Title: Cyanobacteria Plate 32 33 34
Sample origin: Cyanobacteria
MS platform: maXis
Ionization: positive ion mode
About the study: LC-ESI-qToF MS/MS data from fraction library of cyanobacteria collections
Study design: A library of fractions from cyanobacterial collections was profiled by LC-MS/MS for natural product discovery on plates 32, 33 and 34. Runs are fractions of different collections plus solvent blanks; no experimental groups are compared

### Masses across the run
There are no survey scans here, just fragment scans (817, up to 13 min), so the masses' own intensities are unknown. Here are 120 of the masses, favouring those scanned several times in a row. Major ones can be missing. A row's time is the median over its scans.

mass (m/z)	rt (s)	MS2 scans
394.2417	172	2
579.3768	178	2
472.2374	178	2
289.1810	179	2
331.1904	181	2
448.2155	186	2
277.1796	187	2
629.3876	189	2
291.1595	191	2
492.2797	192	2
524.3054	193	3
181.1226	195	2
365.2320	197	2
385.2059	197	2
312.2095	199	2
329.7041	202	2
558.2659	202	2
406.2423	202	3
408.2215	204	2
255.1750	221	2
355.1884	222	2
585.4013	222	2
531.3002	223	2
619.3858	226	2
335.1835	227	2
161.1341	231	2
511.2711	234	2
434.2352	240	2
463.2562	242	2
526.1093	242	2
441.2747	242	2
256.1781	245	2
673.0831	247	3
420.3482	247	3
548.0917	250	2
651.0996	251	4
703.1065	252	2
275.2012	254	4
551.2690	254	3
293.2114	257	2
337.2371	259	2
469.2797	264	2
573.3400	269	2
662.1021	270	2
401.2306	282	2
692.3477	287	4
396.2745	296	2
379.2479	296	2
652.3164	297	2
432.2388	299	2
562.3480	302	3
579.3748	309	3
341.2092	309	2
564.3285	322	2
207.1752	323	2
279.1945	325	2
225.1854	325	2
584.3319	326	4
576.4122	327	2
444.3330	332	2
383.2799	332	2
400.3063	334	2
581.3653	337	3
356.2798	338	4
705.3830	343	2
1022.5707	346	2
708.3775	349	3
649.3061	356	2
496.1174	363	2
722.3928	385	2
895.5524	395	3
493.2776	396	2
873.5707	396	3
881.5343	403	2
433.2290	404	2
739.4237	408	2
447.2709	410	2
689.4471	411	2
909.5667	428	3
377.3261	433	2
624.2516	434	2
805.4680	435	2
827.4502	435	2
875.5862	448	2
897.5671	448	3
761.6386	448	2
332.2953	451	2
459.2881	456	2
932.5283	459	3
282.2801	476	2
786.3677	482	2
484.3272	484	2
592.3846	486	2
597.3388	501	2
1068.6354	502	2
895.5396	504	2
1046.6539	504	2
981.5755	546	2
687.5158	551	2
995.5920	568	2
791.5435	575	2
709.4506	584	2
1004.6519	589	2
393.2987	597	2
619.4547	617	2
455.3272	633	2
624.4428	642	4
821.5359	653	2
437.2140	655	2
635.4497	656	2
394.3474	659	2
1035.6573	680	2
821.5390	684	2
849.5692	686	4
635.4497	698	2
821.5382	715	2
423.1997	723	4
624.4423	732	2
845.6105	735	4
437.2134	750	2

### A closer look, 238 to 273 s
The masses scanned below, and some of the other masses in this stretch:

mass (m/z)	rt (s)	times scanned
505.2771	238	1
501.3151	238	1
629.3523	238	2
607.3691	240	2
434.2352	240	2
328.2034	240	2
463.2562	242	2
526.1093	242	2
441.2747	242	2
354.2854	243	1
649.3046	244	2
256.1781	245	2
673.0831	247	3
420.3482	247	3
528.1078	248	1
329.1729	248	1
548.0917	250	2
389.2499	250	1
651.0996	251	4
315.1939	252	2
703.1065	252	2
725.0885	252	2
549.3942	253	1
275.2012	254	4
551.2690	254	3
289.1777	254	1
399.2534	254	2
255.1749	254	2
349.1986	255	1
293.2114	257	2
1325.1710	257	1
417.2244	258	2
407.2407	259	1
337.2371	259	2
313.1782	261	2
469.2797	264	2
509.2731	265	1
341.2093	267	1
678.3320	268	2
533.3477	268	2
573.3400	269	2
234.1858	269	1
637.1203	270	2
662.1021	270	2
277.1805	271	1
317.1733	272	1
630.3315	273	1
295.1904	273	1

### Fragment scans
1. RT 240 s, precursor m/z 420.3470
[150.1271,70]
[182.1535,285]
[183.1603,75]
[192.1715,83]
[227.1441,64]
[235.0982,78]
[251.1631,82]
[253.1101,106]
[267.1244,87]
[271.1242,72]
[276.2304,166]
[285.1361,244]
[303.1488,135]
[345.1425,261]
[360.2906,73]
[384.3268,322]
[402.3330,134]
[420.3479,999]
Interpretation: Composition C26H46NO3+; not identified further.

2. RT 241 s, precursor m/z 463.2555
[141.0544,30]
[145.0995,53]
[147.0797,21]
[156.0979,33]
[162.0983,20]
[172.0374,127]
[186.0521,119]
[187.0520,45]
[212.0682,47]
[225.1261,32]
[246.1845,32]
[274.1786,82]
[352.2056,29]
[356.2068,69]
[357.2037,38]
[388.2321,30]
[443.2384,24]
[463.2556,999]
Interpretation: Tentative composition C26H36N2NaO4+. A better scan would help confirm this.
Peaks:
141.0544 C7H9O3+
147.0797 C10H11O+
172.0374 C8H7NNaO2+
186.0521 C9H9NNaO2+
212.0682 C11H11NNaO2+
246.1845 C16H24NO+
388.2321 C20H33N2NaO4+•
463.2556 precursor

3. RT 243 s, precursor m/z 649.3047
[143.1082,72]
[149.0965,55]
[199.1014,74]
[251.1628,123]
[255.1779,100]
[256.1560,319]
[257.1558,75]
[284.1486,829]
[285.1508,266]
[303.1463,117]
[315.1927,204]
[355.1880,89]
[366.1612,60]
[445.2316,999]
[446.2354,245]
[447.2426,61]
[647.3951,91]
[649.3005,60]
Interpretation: Ion C35H45N4O6S+, likely [M+H]+ of C35H44N4O6S; structure open.
Peaks:
149.0965 C10H13O+
199.1014 C8H15N4S+
255.1779 C15H27OS+
257.1558 C14H25O2S+
284.1486 C14H22NO5+
315.1927 C15H27N2O5+
649.3005 precursor

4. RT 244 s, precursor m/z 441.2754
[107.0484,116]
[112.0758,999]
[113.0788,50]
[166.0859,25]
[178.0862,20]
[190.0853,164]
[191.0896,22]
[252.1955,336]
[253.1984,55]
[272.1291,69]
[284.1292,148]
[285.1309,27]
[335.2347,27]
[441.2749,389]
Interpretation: Tentative composition C26H37N2O4+.
Peaks:
107.0484 C7H7O+
112.0758 C6H10NO+
190.0853 C11H12NO2+
252.1955 C15H26NO2+
272.1291 C16H18NO3+
284.1292 C17H18NO3+
441.2749 precursor

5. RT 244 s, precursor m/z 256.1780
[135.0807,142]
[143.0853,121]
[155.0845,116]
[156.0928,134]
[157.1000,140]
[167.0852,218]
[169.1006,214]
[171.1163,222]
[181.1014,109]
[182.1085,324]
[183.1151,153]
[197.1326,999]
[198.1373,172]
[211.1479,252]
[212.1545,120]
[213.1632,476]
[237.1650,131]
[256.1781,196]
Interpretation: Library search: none. No formula scored well.

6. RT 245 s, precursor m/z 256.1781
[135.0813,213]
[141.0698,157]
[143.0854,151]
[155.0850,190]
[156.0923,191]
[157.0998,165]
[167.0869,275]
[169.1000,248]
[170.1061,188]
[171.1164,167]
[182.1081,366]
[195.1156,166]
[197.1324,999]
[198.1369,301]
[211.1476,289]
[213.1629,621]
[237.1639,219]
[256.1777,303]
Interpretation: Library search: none. No formula scored well.

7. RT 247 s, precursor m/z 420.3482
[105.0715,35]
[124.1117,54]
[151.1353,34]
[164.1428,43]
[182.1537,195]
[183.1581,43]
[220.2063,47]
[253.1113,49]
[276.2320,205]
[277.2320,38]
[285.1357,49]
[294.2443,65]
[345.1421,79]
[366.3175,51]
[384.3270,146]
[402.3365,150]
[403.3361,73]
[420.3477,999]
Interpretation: Ion C26H46NO3+, likely [M+H]+ of C26H45NO3; structure open.
Peaks:
124.1117 C8H14N+
164.1428 C11H18N+
182.1537 C11H20NO+
220.2063 C15H26N+
276.2320 C18H30NO+
294.2443 C18H32NO2+
366.3175 C26H40N+ (loss of 3 H2O)
384.3270 C26H42NO+ (loss of 2 H2O)
402.3365 C26H44NO2+ (loss of H2O)
420.3477 precursor

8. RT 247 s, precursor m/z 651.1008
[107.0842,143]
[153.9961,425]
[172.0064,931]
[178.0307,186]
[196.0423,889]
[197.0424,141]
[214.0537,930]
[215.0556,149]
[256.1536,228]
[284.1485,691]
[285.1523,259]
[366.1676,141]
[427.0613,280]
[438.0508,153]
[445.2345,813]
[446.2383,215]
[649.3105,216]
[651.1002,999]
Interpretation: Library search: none. Tentative formulas, best first: C27H22F3N4O10S+, score 0.15.

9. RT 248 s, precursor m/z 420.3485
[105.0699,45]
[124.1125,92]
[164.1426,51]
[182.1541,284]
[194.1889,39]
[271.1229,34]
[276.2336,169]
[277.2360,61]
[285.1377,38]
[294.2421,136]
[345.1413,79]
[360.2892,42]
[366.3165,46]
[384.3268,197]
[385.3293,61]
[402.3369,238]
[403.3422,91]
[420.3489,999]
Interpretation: Ion C26H46NO3+, likely [M+H]+ of C26H45NO3; structure open.
Peaks:
105.0699 C8H9+
124.1125 C8H14N+
164.1426 C11H18N+
182.1541 C11H20NO+
194.1889 C13H24N+
276.2336 C18H30NO+
294.2421 C18H32NO2+
360.2892 C23H38NO2+ (loss of C3H8O)
366.3165 C26H40N+ (loss of 3 H2O)
384.3268 C26H42NO+ (loss of 2 H2O)
402.3369 C26H44NO2+ (loss of H2O)
420.3489 precursor

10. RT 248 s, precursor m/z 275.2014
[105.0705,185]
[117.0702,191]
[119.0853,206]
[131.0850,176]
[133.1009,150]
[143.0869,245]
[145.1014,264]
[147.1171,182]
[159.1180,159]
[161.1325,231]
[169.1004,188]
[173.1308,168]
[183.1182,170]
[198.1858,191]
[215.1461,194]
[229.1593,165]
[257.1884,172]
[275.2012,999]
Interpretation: Composition C18H27O2+; not identified further.

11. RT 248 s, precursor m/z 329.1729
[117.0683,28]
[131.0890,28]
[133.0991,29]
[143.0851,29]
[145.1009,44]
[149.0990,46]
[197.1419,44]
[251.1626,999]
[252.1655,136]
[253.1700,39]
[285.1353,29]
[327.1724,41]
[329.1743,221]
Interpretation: Tentative composition C18H26NaO4+. A better scan would help confirm this.

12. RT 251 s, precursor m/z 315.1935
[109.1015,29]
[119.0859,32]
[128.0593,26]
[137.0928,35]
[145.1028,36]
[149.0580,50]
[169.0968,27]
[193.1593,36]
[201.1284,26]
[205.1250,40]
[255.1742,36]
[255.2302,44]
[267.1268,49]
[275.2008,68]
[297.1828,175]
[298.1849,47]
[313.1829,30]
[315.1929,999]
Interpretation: Tentative composition C18H28NaO3+.
Peaks:
109.1015 C8H13+
119.0859 C9H11+
137.0928 C7H14NaO+
149.0580 C7H10NaO2+
193.1593 C13H21O+
201.1284 C14H17O+
255.1742 C18H23O+
275.2008 C18H27O2+ (loss of HNaO)
297.1828 C18H26NaO2+ (loss of H2O)
315.1929 precursor
Possible structures for C18H28O3 [M+Na]+ (probability):
FA 18:4+1O, CCC=CCC1C(=O)C=CC1CCCCCCCC(=O)O (0.13)
something else (0.87)

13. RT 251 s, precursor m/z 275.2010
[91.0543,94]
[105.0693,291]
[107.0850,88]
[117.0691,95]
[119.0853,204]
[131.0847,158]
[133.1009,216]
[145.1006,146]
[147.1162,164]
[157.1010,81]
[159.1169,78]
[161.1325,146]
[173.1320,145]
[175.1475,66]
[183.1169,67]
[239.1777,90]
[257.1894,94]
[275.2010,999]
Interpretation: Composition C18H27O2+; not identified further.
Peaks:
91.0543 C7H7+
105.0693 C8H9+
107.0850 C8H11+
117.0691 C9H9+
119.0853 C9H11+
131.0847 C10H11+
133.1009 C10H13+
145.1006 C11H13+
147.1162 C11H15+
157.1010 C12H13+
159.1169 C12H15+
161.1325 C12H17+
173.1320 C13H17+
175.1475 C13H19+
239.1777 C18H23+ (loss of 2 H2O)
257.1894 C18H25O+ (loss of H2O)
275.2010 precursor

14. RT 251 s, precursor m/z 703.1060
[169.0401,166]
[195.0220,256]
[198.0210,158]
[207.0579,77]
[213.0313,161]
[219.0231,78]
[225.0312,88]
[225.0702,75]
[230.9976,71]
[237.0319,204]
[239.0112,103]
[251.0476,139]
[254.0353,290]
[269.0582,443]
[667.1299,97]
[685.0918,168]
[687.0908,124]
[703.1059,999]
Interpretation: C22H26ClF2N6O16+ fits the precursor's mass; [M+H]+ of C22H25ClF2N6O16. Structure not assigned.
Peaks:
667.1299 C22H25F2N6O16+ (loss of HCl)
685.0918 C22H24ClF2N6O15+ (loss of H2O)
687.0908 C22H24ClF2N5O16+•
703.1059 precursor

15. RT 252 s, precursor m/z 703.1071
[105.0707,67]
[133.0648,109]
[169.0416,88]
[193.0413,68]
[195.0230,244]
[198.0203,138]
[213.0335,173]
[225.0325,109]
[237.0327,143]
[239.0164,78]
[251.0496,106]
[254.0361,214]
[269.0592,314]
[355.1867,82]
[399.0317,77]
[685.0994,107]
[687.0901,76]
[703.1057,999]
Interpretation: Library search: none. No formula scored well. Fragments with one fitting formula: 105.0707 C8H9+.

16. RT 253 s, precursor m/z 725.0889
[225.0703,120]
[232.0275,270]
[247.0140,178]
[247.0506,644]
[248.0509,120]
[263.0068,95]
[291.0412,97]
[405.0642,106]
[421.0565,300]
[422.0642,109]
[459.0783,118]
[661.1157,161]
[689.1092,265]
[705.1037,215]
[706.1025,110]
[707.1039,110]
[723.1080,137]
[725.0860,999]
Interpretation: Comes out with scan 14, and together they fit one molecule, C22H25ClF2N6O16, as [M+H]+ there and [M+Na]+ here. Without that clue: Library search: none. No formula scored well. Mass differences fit HCl to 689.1092.

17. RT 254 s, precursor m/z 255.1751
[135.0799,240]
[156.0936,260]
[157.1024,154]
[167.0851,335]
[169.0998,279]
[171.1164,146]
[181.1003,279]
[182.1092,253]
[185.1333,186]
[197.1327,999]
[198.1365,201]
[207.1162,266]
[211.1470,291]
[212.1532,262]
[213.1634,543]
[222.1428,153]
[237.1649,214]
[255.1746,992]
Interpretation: Composition C18H23O+; not identified further.
Peaks:
135.0799 C9H11O+
156.0936 C12H12+•
167.0851 C13H11+ (loss of C5H12O)
171.1164 C13H15+ (loss of C5H8O)
181.1003 C14H13+ (loss of C4H10O)
182.1092 C14H14+•
185.1333 C14H17+ (loss of C4H6O)
197.1327 C15H17+ (loss of C3H6O)
207.1162 C16H15+
211.1470 C16H19+ (loss of C2H4O)
213.1634 C16H21+ (loss of C2H2O)
237.1649 C18H21+ (loss of H2O)
255.1746 precursor

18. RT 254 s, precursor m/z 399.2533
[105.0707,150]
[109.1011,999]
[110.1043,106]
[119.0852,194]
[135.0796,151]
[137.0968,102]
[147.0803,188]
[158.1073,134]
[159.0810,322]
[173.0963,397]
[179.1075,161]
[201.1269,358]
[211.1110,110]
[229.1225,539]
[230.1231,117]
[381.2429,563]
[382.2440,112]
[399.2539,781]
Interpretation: Composition C25H35O4+; not identified further.
Peaks:
105.0707 C8H9+
109.1011 C8H13+
119.0852 C9H11+
135.0796 C9H11O+
137.0968 C9H13O+
147.0803 C10H11O+
159.0810 C11H11O+
173.0963 C12H13O+
179.1075 C11H15O2+
201.1269 C14H17O+
211.1110 C15H15O+
229.1225 C15H17O2+
381.2429 C25H33O3+ (loss of H2O)
399.2539 precursor

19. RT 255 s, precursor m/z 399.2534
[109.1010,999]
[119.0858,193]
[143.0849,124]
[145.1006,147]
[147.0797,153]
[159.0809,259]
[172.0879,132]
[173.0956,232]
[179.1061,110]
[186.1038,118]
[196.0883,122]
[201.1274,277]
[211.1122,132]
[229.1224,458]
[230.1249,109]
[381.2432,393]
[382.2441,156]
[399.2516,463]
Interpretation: Composition C25H35O4+; not identified further.
Peaks:
109.1010 C8H13+
119.0858 C9H11+
143.0849 C11H11+
145.1006 C11H13+
147.0797 C10H11O+
159.0809 C11H11O+
172.0879 C12H12O+•
173.0956 C12H13O+
179.1061 C11H15O2+
186.1038 C13H14O+•
196.0883 C14H12O+•
201.1274 C14H17O+
211.1122 C15H15O+
229.1224 C15H17O2+
381.2432 C25H33O3+ (loss of H2O)
399.2516 precursor

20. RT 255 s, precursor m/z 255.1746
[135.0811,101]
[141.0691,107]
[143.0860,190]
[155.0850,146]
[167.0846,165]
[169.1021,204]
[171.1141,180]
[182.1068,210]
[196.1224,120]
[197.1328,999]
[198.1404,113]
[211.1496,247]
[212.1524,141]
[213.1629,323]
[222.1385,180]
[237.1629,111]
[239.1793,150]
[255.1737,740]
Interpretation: Composition C18H23O+; not identified further.
Peaks:
135.0811 C9H11O+
141.0691 C11H9+
143.0860 C11H11+
155.0850 C12H11+
167.0846 C13H11+ (loss of C5H12O)
169.1021 C13H13+ (loss of C5H10O)
197.1328 C15H17+ (loss of C3H6O)
198.1404 C15H18+•
213.1629 C16H21+ (loss of C2H2O)
237.1629 C18H21+ (loss of H2O)
255.1737 precursor

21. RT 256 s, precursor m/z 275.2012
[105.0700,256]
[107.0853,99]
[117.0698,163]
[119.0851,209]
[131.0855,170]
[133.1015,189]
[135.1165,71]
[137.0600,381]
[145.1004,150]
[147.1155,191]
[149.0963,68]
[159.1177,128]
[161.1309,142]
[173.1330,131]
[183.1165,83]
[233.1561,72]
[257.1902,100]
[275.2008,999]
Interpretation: Composition C18H27O2+; not identified further.
Peaks:
105.0700 C8H9+
107.0853 C8H11+
117.0698 C9H9+
119.0851 C9H11+
131.0855 C10H11+
133.1015 C10H13+
135.1165 C10H15+
137.0600 C8H9O2+
145.1004 C11H13+
149.0963 C10H13O+
159.1177 C12H15+
173.1330 C13H17+
257.1902 C18H25O+ (loss of H2O)
275.2008 precursor

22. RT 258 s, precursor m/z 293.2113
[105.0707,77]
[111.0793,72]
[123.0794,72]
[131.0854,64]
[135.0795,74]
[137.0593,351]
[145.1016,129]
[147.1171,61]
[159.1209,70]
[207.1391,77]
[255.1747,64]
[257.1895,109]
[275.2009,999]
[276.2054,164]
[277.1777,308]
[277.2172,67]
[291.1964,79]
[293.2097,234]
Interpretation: Composition C18H29O3+; not identified further.
Peaks:
105.0707 C8H9+
111.0793 C7H11O+
123.0794 C8H11O+
131.0854 C10H11+
135.0795 C9H11O+
137.0593 C8H9O2+
145.1016 C11H13+
147.1171 C11H15+
207.1391 C13H19O2+ (loss of C5H10O)
257.1895 C18H25O+ (loss of 2 H2O)
275.2009 C18H27O2+ (loss of H2O)
277.1777 C17H25O3+ (loss of CH4)
293.2097 precursor

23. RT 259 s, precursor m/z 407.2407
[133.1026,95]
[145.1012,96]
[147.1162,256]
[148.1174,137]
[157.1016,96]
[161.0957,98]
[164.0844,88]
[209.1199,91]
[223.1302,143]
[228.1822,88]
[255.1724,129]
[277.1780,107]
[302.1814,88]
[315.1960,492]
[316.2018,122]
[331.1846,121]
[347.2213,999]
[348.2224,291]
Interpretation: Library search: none. No formula scored well. Fragments with one fitting formula: 157.1016 C12H13+, 147.1162 C11H15+, 145.1012 C11H13+.

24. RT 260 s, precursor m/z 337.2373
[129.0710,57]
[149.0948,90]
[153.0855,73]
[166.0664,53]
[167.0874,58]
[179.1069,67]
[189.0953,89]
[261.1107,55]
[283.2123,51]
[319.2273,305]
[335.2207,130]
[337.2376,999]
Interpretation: Composition C20H33O4+; not identified further.

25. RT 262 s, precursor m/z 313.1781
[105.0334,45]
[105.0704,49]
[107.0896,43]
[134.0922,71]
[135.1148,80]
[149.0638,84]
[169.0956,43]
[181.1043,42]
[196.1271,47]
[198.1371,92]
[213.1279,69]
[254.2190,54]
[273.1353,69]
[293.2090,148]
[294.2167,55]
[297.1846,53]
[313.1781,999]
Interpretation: Tentative composition C18H26NaO3+. A better scan would help confirm this.

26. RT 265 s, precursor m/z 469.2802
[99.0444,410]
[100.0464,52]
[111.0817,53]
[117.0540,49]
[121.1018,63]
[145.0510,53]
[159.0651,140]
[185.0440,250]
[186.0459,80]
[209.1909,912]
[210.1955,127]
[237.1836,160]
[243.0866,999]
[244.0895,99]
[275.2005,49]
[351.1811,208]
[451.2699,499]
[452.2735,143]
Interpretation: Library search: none. Tentative formulas, best first: C25H41O8+, score 0.88. If right, neutral C25H40O8, [M+H]+. If C25H41O8+: assigned product ions: 451.2699 C25H39O7+, 351.1811 C19H27O6+, 275.2005 C18H27O2+, 243.0866 C11H15O6+, 237.1836 C15H25O2+, 209.1909 C14H25O+, 185.0440 C8H9O5+, 159.0651 C7H11O4+, 121.1018 C9H13+, 117.0540 C5H9O3+, 99.0444 C5H7O2+. Mass differences fit H2O to 451.2699.

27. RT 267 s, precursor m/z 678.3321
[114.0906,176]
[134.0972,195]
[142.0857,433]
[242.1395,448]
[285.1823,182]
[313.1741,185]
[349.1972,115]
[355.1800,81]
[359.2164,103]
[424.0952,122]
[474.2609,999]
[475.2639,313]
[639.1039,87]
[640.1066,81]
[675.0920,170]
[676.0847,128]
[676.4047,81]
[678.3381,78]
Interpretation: Ion C36H48N5O6S+, likely [M+H]+ of C36H47N5O6S; structure open.
Peaks:
114.0906 C6H12NO+
134.0972 C9H12N+
142.0857 C7H12NO2+
285.1823 C14H25N2O4+
424.0952 C21H18N3O5S+
678.3381 precursor

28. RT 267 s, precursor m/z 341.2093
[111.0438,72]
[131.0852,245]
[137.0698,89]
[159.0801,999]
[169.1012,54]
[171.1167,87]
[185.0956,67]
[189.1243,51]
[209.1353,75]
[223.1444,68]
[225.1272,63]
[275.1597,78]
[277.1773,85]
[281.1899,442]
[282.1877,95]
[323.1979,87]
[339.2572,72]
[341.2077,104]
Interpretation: Tentative composition C20H30NaO3+. A better scan would help confirm this.
Peaks:
111.0438 C6H7O2+
131.0852 C10H11+
159.0801 C11H11O+
169.1012 C13H13+
171.1167 C13H15+
185.0956 C13H13O+
189.1243 C11H18NaO+
277.1773 C15H26NaO3+ (loss of C5H4)
281.1899 C20H25O+
323.1979 C20H28NaO2+ (loss of H2O)
341.2077 precursor

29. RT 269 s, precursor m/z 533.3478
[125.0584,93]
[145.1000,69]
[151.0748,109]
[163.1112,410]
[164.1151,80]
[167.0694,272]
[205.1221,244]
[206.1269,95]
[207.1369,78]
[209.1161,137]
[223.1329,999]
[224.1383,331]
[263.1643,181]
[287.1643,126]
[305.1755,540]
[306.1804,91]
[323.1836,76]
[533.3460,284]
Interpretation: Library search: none. No formula scored well.

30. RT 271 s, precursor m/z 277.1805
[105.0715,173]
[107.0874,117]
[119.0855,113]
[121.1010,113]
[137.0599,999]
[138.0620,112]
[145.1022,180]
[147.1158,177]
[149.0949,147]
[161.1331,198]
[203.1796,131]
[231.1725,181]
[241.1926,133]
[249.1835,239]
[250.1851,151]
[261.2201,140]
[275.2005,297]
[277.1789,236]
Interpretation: Composition C17H25O3+; not identified further.
Peaks:
119.0855 C9H11+
121.1010 C9H13+
137.0599 C8H9O2+
145.1022 C11H13+
147.1158 C11H15+
149.0949 C10H13O+
161.1331 C12H17+
203.1796 C15H23+ (loss of C2H2O3)
249.1835 C16H25O2+ (loss of CO)
277.1789 precursor

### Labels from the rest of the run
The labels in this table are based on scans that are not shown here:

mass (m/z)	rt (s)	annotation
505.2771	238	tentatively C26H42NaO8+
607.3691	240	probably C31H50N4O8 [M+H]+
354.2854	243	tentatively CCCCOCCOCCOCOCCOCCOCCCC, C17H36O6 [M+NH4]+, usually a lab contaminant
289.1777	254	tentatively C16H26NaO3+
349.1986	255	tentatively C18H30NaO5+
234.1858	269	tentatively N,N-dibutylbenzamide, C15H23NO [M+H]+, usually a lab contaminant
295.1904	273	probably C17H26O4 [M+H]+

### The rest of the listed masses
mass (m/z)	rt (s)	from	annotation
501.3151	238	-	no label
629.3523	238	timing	probably [M+Na]+ of the molecule that gives 607.3691 (C31H50N4O8)
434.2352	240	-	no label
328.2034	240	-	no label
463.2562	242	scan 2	tentatively C26H36N2NaO4+
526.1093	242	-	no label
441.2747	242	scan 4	tentatively C26H37N2O4+
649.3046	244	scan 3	probably C35H44N4O6S [M+H]+
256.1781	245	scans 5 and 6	no label
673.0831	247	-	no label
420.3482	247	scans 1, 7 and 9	probably C26H45NO3 [M+H]+
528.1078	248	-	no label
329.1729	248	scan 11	tentatively C18H26NaO4+
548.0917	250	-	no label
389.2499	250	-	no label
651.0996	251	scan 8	no label
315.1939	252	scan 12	tentatively C18H28NaO3+
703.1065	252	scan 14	probably C22H25ClF2N6O16 [M+H]+
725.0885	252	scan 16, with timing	probably [M+Na]+ of the molecule that gives 703.1065 (C22H25ClF2N6O16)
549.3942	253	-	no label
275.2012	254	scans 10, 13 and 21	probably C18H27O2+
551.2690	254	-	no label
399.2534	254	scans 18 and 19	C25H35O4+
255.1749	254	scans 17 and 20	C18H23O+
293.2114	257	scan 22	C18H29O3+
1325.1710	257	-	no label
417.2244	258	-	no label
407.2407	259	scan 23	no label
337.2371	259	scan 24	probably C20H33O4+
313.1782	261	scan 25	tentatively C18H26NaO3+
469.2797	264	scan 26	no label
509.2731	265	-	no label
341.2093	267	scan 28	tentatively C20H30NaO3+
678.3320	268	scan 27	probably C36H47N5O6S [M+H]+
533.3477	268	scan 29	no label
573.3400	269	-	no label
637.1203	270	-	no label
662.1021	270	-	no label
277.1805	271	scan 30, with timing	probably [M+H-H2O]+ of the molecule that gives 295.1904 (C17H26O4)
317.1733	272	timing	probably [M+Na]+ of the molecule that gives 295.1904 (C17H26O4)
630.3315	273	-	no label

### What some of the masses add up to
- At 240 s, 2 masses probably come from one molecule, C31H50N4O8: 607.3691 [M+H]+ and 629.3523 [M+Na]+.
- At 252 s, 2 masses probably come from one molecule, C22H25ClF2N6O16: 703.1065 [M+H]+ and 725.0885 [M+Na]+.
- At 273 s, 3 masses probably come from one molecule, C17H26O4: 295.1904 [M+H]+, 317.1733 [M+Na]+ and 277.1805 [M+H-H2O]+.